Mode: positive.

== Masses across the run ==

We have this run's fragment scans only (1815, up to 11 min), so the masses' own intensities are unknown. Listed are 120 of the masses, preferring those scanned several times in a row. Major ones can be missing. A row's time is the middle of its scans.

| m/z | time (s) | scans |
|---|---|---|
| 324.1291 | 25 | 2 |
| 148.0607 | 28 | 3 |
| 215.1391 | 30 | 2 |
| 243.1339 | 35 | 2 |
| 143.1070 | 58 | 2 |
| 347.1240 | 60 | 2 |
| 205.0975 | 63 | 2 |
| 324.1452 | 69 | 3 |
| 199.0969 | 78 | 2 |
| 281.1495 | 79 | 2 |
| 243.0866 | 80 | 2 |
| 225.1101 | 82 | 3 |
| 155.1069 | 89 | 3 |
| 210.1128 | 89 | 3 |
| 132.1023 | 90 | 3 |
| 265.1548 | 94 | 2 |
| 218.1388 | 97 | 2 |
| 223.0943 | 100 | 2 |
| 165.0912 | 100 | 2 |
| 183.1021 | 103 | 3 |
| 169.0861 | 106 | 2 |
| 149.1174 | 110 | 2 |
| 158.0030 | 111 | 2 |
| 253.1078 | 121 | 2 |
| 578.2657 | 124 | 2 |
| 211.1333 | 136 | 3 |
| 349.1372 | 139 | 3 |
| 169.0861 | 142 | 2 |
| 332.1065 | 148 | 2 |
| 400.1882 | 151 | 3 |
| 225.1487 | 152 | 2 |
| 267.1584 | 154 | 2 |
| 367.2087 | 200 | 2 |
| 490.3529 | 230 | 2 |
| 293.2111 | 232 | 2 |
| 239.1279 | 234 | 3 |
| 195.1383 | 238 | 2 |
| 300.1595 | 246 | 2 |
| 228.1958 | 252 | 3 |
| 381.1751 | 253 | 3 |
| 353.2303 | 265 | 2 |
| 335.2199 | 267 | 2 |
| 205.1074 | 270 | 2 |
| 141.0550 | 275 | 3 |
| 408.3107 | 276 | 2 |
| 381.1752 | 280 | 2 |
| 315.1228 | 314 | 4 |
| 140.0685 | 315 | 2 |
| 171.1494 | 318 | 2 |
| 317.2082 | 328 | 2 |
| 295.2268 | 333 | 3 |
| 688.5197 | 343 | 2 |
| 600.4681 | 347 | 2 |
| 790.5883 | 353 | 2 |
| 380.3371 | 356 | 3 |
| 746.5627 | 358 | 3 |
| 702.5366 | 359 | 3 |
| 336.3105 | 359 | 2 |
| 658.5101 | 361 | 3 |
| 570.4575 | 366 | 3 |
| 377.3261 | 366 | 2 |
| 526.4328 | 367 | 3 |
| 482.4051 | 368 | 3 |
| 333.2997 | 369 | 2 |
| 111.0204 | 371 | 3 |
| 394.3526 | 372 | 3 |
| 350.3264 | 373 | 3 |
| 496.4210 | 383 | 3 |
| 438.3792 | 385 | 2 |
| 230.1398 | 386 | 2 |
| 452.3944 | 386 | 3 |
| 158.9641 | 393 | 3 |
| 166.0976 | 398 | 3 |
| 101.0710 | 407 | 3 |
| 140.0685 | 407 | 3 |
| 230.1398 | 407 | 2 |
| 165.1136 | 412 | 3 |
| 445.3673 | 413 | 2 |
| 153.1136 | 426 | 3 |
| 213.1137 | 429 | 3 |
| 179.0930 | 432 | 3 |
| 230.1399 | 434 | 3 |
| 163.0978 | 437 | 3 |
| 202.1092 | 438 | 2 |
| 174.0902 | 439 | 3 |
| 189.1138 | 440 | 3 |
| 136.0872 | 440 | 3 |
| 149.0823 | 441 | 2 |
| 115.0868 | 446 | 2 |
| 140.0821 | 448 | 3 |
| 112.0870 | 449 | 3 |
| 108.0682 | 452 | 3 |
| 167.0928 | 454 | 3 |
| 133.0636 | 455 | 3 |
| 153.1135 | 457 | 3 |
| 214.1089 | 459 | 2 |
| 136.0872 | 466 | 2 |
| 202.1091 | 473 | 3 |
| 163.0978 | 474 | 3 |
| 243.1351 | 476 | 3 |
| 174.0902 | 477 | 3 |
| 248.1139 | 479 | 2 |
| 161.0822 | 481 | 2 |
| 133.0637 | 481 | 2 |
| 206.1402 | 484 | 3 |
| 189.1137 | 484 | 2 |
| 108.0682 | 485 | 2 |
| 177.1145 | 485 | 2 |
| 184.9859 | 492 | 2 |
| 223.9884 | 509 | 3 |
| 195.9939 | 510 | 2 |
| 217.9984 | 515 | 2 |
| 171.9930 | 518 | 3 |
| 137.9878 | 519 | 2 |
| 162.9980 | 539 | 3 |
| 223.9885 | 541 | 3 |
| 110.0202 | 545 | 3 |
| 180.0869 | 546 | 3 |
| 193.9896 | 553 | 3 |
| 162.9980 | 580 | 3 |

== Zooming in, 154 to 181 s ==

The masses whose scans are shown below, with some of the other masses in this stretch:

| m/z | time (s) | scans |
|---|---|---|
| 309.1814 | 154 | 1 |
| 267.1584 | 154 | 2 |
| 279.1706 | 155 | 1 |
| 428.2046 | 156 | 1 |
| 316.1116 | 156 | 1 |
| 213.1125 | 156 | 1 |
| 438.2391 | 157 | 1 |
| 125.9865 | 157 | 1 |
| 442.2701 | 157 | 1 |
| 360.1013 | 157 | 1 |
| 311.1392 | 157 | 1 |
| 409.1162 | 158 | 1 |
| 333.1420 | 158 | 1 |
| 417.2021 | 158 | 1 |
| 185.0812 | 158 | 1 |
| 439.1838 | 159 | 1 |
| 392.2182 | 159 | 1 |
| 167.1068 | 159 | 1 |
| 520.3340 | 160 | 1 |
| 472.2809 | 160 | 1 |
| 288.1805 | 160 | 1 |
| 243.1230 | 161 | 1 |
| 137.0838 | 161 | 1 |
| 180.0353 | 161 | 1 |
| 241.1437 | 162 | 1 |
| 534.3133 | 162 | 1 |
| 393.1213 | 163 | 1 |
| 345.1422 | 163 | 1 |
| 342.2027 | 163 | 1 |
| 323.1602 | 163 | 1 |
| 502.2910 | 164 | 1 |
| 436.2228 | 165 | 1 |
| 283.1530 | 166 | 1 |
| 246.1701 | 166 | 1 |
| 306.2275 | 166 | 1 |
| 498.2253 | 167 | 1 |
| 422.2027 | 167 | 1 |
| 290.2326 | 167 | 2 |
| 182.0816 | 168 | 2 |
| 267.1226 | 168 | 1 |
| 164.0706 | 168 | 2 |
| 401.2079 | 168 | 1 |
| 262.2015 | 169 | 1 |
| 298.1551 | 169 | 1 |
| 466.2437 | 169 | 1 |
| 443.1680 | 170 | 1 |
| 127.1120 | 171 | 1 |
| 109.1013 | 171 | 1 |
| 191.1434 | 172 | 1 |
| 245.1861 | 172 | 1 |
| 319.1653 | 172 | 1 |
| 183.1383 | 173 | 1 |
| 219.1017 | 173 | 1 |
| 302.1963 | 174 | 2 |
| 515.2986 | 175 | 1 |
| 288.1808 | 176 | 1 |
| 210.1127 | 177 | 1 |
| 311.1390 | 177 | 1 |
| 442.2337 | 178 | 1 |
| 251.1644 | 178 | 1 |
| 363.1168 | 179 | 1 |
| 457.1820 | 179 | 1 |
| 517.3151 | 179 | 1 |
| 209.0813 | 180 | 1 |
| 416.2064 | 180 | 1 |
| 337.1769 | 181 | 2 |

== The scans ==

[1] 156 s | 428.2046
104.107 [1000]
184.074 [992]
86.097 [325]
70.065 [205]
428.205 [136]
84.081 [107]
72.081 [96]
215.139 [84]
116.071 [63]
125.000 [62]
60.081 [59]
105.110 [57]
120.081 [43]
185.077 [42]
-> Probably LPC 9:1;O2, C17H34NO9P, as [M+H]+. Estimated probability 0.76.
Peak assignments:
60.081: C3H10N+
70.065: C4H8N+
72.081: C4H10N+
84.081: C5H10N+
86.097: C5H12N+
104.107: C5H14NO+
116.071: C5H10NO2+
120.081: C8H10N+
125.000: C2H6O4P+
184.074: C5H15NO4P+
428.205: C17H35NO9P+ precursor

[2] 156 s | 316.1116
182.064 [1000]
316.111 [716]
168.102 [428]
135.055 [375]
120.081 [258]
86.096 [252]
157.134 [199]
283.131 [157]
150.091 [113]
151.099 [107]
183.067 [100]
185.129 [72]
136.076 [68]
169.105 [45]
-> Composition C16H18N3O2S+; not identified further. Estimated probability 1.00. Class: Benzimidazoles.
Peak assignments:
86.096: C5H12N+
120.081: C8H10N+
135.055: C7H7N2O+
136.076: C8H10NO+
150.091: C9H12NO+
151.099: C9H13NO+•
168.102: C9H14NO2+
182.064: C9H12NOS+
283.131: C16H17N3O2+•
316.111: C16H18N3O2S+ precursor

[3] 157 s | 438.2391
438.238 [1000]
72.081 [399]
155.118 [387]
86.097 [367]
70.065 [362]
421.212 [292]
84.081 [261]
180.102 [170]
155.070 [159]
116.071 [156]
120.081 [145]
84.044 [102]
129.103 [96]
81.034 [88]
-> Composition C25H32N3O4+; not identified further. Estimated probability 0.92.
Possible structures for C25H31N3O4 [M+H]+ (probability):
0.24 Lunarine, O=C1CCC23C=CC(=O)NCCCCNCCCNC(=O)C=Cc4ccc(c2c4)OC3C1
0.76 not listed
Peak assignments:
70.065: C4H8N+
72.081: C4H10N+
81.034: C5H5O+
84.044: C4H6NO+
84.081: C5H10N+
86.097: C5H12N+
116.071: C5H10NO2+
120.081: C8H10N+
129.103: C6H13N2O+
155.070: C8H11O3+
155.118: C8H15N2O+
180.102: C10H14NO2+
421.212: C25H29N2O4+ loss of NH3
438.238: C25H32N3O4+ precursor

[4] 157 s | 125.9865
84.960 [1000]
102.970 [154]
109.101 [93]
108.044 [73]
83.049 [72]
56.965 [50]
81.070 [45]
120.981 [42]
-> Probably not a sample metabolite as such: calcium adduct ion, CaC3H4NO2+. Estimated probability 0.79.

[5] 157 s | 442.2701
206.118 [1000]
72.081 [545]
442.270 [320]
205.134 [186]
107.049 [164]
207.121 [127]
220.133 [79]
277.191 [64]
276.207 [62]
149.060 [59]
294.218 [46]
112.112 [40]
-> Likely formula C25H35N3O4 ([M+H]+, ion C25H36N3O4+). Estimated probability 0.97. Class: Phenols.
Possible structures for C25H35N3O4 [M+H]+ (probability):
0.17 NCCCCN(CCCNC(=O)CCc1ccc(O)cc1)C(=O)CCc1ccc(O)cc1 (in silico)
0.03 O=C(CCc1ccc(O)cc1)NCCCCNCCCNC(=O)CCc1ccc(O)cc1 (in silico)
0.80 not listed
Peak assignments:
72.081: C4H10N+
107.049: C7H7O+
112.112: C7H14N+
149.060: C9H9O2+
205.134: C12H17N2O+
206.118: C12H16NO2+
220.133: C13H18NO2+
276.207: C16H26N3O+
277.191: C16H25N2O2+
294.218: C16H28N3O2+
442.270: C25H36N3O4+ precursor

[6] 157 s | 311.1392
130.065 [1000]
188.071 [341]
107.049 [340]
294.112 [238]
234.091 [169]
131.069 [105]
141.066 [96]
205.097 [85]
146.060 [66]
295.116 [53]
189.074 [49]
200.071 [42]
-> Tentatively O=C(O)C(Cc1c[nH]c2ccccc12)NCc1ccc(O)cc1 or a related isomer (C18H18N2O3, [M+H]+). Estimated probability 0.52.
Possible structures for C18H18N2O3 [M+H]+ (probability):
0.31 O=C(O)C(Cc1c[nH]c2ccccc12)NCc1ccc(O)cc1
0.69 not listed
Peak assignments:
107.049: C7H7O+
130.065: C9H8N+
141.066: C6H9N2O2+
146.060: C9H8NO+
188.071: C11H10NO2+
200.071: C12H10NO2+
205.097: C11H13N2O2+
234.091: C16H12NO+ loss of C2H7NO2
294.112: C18H16NO3+ loss of NH3

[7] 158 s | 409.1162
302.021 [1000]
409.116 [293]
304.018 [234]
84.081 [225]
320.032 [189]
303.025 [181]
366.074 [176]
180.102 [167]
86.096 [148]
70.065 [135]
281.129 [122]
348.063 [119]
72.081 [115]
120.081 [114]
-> Fragments with one fitting formula: 120.081 C8H10N+, 86.096 C5H12N+, 84.081 C5H10N+, 72.081 C4H10N+, 70.065 C4H8N+. Often a marker: 84.081 (lysine or pipecolate immonium); isomers are possible. Tentative formulas, best first: C19H22ClN2O6+, score 0.21.

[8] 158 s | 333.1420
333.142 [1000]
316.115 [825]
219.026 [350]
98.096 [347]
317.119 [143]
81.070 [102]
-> Tentatively Flecainide meta-O-dealkylated, O=C(NCC1CCCCN1)c1cc(O)ccc1OCC(F)(F)F (C15H19F3N2O3, [M+H]+). Estimated probability 0.68. Class: Benzene and substituted derivatives.
Possible structures for C15H19F3N2O3 [M+H]+ (probability):
0.68 Flecainide meta-O-dealkylated, O=C(NCC1CCCCN1)c1cc(O)ccc1OCC(F)(F)F
0.32 not listed
Peak assignments:
81.070: C6H9+
98.096: C6H12N+
219.026: C9H6F3O3+
316.115: C15H17F3NO3+ loss of NH3
333.142: C15H20F3N2O3+ precursor

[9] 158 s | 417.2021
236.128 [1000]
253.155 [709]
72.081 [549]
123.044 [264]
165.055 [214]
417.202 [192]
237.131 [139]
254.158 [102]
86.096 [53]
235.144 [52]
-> Likely formula C22H28N2O6 ([M+H]+, ion C22H29N2O6+). Estimated probability 0.99. Class: Phenols.
Possible structures for C22H28N2O6 [M+H]+ (probability):
0.20 O=C(CCc1ccc(O)c(O)c1)NCCCCNC(=O)CCc1ccc(O)c(O)c1 (in silico)
0.04 O=C(CCc1ccc(O)cc1O)NCCCCNC(=O)CCc1ccc(O)cc1O
0.76 not listed
Peak assignments:
72.081: C4H10N+
86.096: C5H12N+
123.044: C7H7O2+
165.055: C9H9O3+
235.144: C13H19N2O2+
236.128: C13H18NO3+
253.155: C13H21N2O3+
417.202: C22H29N2O6+ precursor

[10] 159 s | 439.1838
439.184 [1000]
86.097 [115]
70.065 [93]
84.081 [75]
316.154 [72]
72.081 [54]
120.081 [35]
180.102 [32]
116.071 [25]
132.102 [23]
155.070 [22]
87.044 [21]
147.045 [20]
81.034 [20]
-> Elutes with scan 9, and the two masses fit one molecule, C22H28N2O6, as [M+H]+ there and [M+Na]+ here. The ion is then C22H28N2NaO6+.
Peak assignments:
70.065: C4H8N+
72.081: C4H10N+
81.034: C5H5O+
84.081: C5H10N+
86.097: C5H12N+
87.044: C4H7O2+
116.071: C5H10NO2+
120.081: C8H10N+
132.102: C6H14NO2+
147.045: C9H7O2+
155.070: C8H11O3+
180.102: C10H14NO2+
316.154: C18H22NO4+
439.184: C22H28N2NaO6+ precursor

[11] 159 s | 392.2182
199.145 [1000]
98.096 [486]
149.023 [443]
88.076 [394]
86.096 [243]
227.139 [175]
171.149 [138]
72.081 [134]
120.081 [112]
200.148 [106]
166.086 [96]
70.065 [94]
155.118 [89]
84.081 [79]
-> Ion formula probably C20H30N3O5+. Estimated probability 0.62.
Peak assignments:
70.065: C4H8N+
72.081: C4H10N+
84.081: C5H10N+
86.096: C5H12N+
88.076: C4H10NO+
98.096: C6H12N+
120.081: C8H10N+
149.023: C8H5O3+
155.118: C8H15N2O+
166.086: C9H12NO2+
171.149: C9H19N2O+
199.145: C10H19N2O2+
227.139: C11H19N2O3+

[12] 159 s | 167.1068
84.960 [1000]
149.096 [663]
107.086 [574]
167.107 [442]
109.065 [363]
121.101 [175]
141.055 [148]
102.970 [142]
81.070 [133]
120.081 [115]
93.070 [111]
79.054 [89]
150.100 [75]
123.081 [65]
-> Losses from the precursor: H2O to 149.096, CH2O2 to 121.101, C2H4O2 to 107.086. Fragments with one fitting formula: 149.096 C10H13O+, 123.081 C8H11O+, 121.101 C9H13+, 120.081 C8H10N+, 109.065 C7H9O+, 107.086 C8H11+, 93.070 C7H9+, 81.070 C6H9+, 79.054 C6H7+.

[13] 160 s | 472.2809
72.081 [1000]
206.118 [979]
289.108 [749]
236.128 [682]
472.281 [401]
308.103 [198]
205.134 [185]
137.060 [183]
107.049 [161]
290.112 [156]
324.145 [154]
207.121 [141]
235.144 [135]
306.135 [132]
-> Likely formula C26H37N3O5 ([M+H]+, ion C26H38N3O5+). Estimated probability 0.91. Class: Phenols.
Possible structures for C26H37N3O5 [M+H]+ (probability):
0.12 COc1cc(CCC(=O)NCCCN(CCCCN)C(=O)CCc2ccc(O)cc2)ccc1O (in silico)
0.05 COc1cc(CCC(=O)N(CCCCN)CCCNC(=O)CCc2ccc(O)cc2)ccc1O (in silico)
0.83 not listed
Peak assignments:
72.081: C4H10N+
107.049: C7H7O+
137.060: C8H9O2+
205.134: C12H17N2O+
206.118: C12H16NO2+
235.144: C13H19N2O2+
236.128: C13H18NO3+
289.108: C16H17O5+
472.281: C26H38N3O5+ precursor

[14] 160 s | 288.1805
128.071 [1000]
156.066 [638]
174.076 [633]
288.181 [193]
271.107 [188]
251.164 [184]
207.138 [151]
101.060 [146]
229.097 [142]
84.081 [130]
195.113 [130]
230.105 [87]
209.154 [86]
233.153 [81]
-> Composition C14H26NO5+; not identified further. This scan alone may not settle the call. Estimated probability 0.93.
Possible structures for C14H25NO5 [M+H]+ (probability):
0.11 CC(C)(C)OC(=O)N1CCCC(C(=O)OCCCO)C1 (in silico)
0.05 COCCOC(=O)C1CCCN(C(=O)OC(C)(C)C)C1 (in silico)
0.84 not listed
Peak assignments:
84.081: C5H10N+
101.060: C5H9O2+
128.071: C6H10NO2+
156.066: C7H10NO3+
174.076: C7H12NO4+
207.138: C13H19O2+
209.154: C13H21O2+ loss of CH5NO3
288.181: C14H26NO5+ precursor

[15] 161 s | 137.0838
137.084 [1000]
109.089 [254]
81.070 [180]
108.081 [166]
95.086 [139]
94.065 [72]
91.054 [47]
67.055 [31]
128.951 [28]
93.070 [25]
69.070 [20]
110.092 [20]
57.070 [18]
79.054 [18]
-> Losses from the precursor: CO to 109.089. Fragments with one fitting formula: 108.081 C7H10N+, 95.086 C7H11+, 94.065 C6H8N+, 93.070 C7H9+, 91.054 C7H7+, 81.070 C6H9+, 79.054 C6H7+, 69.070 C5H9+, 67.055 C5H7+, 57.070 C4H9+. Often a marker: 91.054 (benzyl or tropylium); isomers are possible.

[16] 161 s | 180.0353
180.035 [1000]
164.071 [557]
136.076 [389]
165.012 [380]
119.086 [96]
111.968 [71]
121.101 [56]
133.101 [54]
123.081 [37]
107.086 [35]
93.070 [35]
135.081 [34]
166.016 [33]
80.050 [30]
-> Unknown.

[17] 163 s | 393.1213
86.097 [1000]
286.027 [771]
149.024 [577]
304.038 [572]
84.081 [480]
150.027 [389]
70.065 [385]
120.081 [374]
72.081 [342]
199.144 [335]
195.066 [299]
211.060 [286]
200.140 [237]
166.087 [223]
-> [M+H]+ of C19H21ClN2O5, probably CCOC(=O)c1c(COCCN)nc(C)c(C(=O)O)c1-c1ccccc1Cl. Estimated probability 0.71.
Possible structures for C19H21ClN2O5 [M+H]+ (probability):
0.71 CCOC(=O)c1c(COCCN)nc(C)c(C(=O)O)c1-c1ccccc1Cl
0.29 not listed
Peak assignments:
70.065: C4H8N+
72.081: C4H10N+
84.081: C5H10N+
86.097: C5H12N+
120.081: C8H10N+
149.024: C8H5O3+
166.087: C9H12NO2+
195.066: C10H11O4+
211.060: C10H11O5+
304.038: C15H11ClNO4+ loss of C4H11NO

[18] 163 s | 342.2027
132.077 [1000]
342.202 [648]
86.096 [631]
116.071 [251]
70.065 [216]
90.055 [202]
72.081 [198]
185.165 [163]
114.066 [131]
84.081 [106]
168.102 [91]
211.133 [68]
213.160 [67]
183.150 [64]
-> Likely formula C16H27N3O5 ([M+H]+, ion C16H28N3O5+). Estimated probability 0.85.
Peak assignments:
70.065: C4H8N+
72.081: C4H10N+
84.081: C5H10N+
86.096: C5H12N+
90.055: C3H8NO2+
114.066: C4H8N3O+
116.071: C5H10NO2+
132.077: C4H10N3O2+
168.102: C9H14NO2+
183.150: C10H19N2O+
185.165: C10H21N2O+
211.133: C12H19O3+
213.160: C11H21N2O2+
342.202: C16H28N3O5+ precursor

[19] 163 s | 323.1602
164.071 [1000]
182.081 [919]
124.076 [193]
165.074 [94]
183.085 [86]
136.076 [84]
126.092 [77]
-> Ion formula probably C16H23N2O5+. Estimated probability 0.51.
Peak assignments:
124.076: C7H10NO+
126.092: C7H12NO+
136.076: C8H10NO+
164.071: C9H10NO2+
182.081: C9H12NO3+

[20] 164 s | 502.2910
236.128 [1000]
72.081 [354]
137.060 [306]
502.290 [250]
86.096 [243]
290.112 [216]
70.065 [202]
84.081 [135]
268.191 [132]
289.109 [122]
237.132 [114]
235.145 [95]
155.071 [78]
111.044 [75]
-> Likely formula C27H39N3O6 ([M+H]+, ion C27H40N3O6+). Estimated probability 0.92.
Possible structures for C27H39N3O6 [M+H]+ (probability):
0.07 COc1cc(CCC(=O)NCCCCNCCCNC(=O)CCc2ccc(O)c(OC)c2)ccc1O (in silico)
0.03 COc1cc(CCC(=O)NCCCN(CCCCN)C(=O)CCc2ccc(O)c(OC)c2)ccc1O (in silico)
0.90 not listed
Peak assignments:
70.065: C4H8N+
72.081: C4H10N+
84.081: C5H10N+
86.096: C5H12N+
111.044: C6H7O2+
137.060: C8H9O2+
155.071: C8H11O3+
235.145: C13H19N2O2+
236.128: C13H18NO3+
268.191: C15H26NO3+
502.290: C27H40N3O6+ precursor

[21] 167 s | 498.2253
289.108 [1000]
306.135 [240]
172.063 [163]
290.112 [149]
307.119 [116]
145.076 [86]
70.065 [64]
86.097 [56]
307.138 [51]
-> Fragments with one fitting formula: 145.076 C9H9N2+, 86.097 C5H12N+, 70.065 C4H8N+.

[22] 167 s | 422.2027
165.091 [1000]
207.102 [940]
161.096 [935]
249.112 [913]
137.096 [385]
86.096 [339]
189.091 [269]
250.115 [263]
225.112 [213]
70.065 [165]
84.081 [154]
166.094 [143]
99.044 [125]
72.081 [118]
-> Composition C18H32NO10+; not identified further. Estimated probability 0.99.
Peak assignments:
99.044: C5H7O2+
137.096: C9H13O+
161.096: C11H13O+
165.091: C10H13O2+
189.091: C12H13O2+
207.102: C12H15O3+
225.112: C12H17O4+

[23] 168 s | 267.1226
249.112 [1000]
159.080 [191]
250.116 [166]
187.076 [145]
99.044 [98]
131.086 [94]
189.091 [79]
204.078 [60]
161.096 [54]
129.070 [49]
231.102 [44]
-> Likely formula C14H18O5 ([M+H]+, ion C14H19O5+). Estimated probability 0.94.
Peak assignments:
99.044: C5H7O2+
129.070: C10H9+
131.086: C10H11+
159.080: C11H11O+
161.096: C11H13O+
187.076: C12H11O2+
189.091: C12H13O2+ loss of C2H6O3
231.102: C14H15O3+ loss of 2 H2O
249.112: C14H17O4+ loss of H2O

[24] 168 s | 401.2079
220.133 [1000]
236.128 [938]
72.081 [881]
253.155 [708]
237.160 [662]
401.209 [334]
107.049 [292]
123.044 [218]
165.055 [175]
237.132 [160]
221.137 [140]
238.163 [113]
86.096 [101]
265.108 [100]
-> Likely formula C22H28N2O5 ([M+H]+, ion C22H29N2O5+). Estimated probability 0.97.
Possible structures for C22H28N2O5 [M+H]+ (probability):
0.21 O=C(CCc1ccc(O)cc1)NCCCCNC(=O)CCc1ccc(O)c(O)c1 (in silico)
0.79 not listed
Peak assignments:
72.081: C4H10N+
86.096: C5H12N+
107.049: C7H7O+
123.044: C7H7O2+
165.055: C9H9O3+
220.133: C13H18NO2+
236.128: C13H18NO3+
237.160: C13H21N2O2+
253.155: C13H21N2O3+
265.108: C14H17O5+
401.209: C22H29N2O5+ precursor

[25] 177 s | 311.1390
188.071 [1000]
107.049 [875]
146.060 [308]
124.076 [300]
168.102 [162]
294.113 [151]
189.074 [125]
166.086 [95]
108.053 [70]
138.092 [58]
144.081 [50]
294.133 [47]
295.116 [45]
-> Likely formula C18H18N2O3 ([M+H]+, ion C18H19N2O3+). Estimated probability 0.98.
Peak assignments:
107.049: C7H7O+
124.076: C7H10NO+
138.092: C8H12NO+
144.081: C10H10N+
146.060: C9H8NO+
166.086: C9H12NO2+
168.102: C9H14NO2+
188.071: C11H10NO2+
294.113: C18H16NO3+ loss of NH3

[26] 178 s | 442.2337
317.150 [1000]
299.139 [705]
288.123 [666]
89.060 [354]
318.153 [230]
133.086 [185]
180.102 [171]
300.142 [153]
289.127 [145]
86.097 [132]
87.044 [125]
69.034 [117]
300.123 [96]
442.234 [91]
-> Likely formula C24H31N3O5 ([M+H]+, ion C24H32N3O5+). Estimated probability 0.81.
Peak assignments:
69.034: C4H5O+
86.097: C5H12N+
87.044: C4H7O2+
180.102: C10H14NO2+
288.123: C16H18NO4+
299.139: C17H19N2O3+
300.123: C17H18NO4+
317.150: C17H21N2O4+
442.234: C24H32N3O5+ precursor

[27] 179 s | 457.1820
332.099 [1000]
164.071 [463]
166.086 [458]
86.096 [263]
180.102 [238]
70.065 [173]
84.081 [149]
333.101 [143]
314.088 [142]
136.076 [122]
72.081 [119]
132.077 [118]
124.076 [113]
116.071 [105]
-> Tentative formulas, best first: C20H29N2O10+, score 0.60. If right, neutral C20H28N2O10, [M+H]+. Under C20H29N2O10+: assigned product ions: 332.099 C13H18NO9+, 314.088 C13H16NO8+, 180.102 C10H14NO2+, 166.086 C9H12NO2+, 164.071 C9H10NO2+, 136.076 C8H10NO+, 124.076 C7H10NO+, 116.071 C5H10NO2+, 86.096 C5H12N+, 84.081 C5H10N+, 72.081 C4H10N+, 70.065 C4H8N+.

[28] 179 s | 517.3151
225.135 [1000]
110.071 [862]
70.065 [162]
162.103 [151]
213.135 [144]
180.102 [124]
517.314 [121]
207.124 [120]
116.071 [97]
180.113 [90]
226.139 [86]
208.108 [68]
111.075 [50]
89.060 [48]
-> Fragments with one fitting formula: 162.103 C9H12N3+, 116.071 C5H10NO2+, 110.071 C5H8N3+, 70.065 C4H8N+. Often a marker: 110.071 (histidine immonium), 70.065 (proline immonium); isomers are possible.

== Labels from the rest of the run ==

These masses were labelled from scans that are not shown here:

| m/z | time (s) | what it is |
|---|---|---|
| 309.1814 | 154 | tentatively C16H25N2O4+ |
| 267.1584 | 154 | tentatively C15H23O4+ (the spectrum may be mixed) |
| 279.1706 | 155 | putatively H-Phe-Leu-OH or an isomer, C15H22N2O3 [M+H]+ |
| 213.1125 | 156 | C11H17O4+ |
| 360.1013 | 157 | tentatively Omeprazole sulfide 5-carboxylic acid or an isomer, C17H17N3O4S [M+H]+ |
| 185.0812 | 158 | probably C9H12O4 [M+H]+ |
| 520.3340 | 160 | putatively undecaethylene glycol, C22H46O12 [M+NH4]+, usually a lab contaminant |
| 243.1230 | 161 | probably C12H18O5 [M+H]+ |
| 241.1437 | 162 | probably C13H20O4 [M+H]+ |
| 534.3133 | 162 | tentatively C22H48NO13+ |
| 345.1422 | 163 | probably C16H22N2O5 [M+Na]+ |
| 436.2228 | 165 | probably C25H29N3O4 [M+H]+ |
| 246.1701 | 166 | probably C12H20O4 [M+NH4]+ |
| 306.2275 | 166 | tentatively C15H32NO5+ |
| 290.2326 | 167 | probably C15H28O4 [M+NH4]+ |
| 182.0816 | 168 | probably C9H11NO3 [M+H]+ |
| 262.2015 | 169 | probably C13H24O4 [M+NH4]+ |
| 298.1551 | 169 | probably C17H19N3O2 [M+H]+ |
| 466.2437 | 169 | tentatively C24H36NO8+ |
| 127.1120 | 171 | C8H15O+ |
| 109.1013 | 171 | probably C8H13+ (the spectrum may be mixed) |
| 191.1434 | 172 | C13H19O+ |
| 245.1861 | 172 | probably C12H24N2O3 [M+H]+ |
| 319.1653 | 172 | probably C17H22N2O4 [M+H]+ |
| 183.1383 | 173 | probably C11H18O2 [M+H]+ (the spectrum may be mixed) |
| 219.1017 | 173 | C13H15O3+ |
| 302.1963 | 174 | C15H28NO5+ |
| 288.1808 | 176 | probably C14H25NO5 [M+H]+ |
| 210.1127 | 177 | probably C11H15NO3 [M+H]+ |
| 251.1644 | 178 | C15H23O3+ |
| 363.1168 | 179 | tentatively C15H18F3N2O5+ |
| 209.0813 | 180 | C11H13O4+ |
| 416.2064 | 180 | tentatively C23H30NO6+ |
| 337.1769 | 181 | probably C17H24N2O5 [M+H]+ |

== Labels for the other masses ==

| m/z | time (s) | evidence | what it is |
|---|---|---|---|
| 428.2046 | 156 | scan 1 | likely LPC 9:1;O2, C17H34NO9P [M+H]+ |
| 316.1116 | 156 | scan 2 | C16H18N3O2S+ |
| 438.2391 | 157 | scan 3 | C25H32N3O4+ |
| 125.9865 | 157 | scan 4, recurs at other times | probably a calcium adduct ion (perhaps background, or a peak's tail) |
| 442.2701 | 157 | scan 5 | probably C25H35N3O4 [M+H]+ |
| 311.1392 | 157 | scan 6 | tentatively O=C(O)C(Cc1c[nH]c2ccccc12)NCc1ccc(O)cc1 or an isomer, C18H18N2O3 [M+H]+ |
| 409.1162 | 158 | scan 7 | no label |
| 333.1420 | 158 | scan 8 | tentatively Flecainide meta-O-dealkylated, C15H19F3N2O3 [M+H]+ |
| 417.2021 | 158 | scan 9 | probably C22H28N2O6 [M+H]+ |
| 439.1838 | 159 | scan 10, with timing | probably [M+Na]+ of the molecule that gives 417.2021 (C22H28N2O6) |
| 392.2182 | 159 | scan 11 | tentatively C20H30N3O5+ |
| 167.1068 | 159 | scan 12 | no label |
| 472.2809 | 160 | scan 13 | probably C26H37N3O5 [M+H]+ |
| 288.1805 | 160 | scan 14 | probably C14H26NO5+ |
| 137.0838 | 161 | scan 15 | no label |
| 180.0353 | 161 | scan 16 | no label |
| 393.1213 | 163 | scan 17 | likely CCOC(=O)c1c(COCCN)nc(C)c(C(=O)O)c1-c1ccccc1Cl, C19H21ClN2O5 [M+H]+ |
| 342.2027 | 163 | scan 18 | probably C16H27N3O5 [M+H]+ |
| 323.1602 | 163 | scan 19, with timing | probably [M+H]+ of the molecule that gives 345.1422 (C16H22N2O5) |
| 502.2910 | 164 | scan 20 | probably C27H39N3O6 [M+H]+ |
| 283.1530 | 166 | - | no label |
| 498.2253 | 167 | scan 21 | no label |
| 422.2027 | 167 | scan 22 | C18H32NO10+ |
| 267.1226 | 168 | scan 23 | probably C14H18O5 [M+H]+ |
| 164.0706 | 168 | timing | probably [M+H-H2O]+ of the molecule that gives 182.0816 (C9H11NO3) |
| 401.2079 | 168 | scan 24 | probably C22H28N2O5 [M+H]+ |
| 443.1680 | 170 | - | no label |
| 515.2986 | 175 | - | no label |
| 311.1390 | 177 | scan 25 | probably C18H18N2O3 [M+H]+ |
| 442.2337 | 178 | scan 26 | probably C24H31N3O5 [M+H]+ |
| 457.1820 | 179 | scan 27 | no label |
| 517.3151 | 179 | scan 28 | no label |

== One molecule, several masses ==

- At 158 s, 2 masses probably come from one molecule, C22H28N2O6: 417.2021 [M+H]+ and 439.1838 [M+Na]+.
- At 163 s, 2 masses probably come from one molecule, C16H22N2O5: 345.1422 [M+Na]+ and 323.1602 [M+H]+.
- At 168 s, 2 masses probably come from one molecule, C9H11NO3: 182.0816 [M+H]+ and 164.0706 [M+H-H2O]+.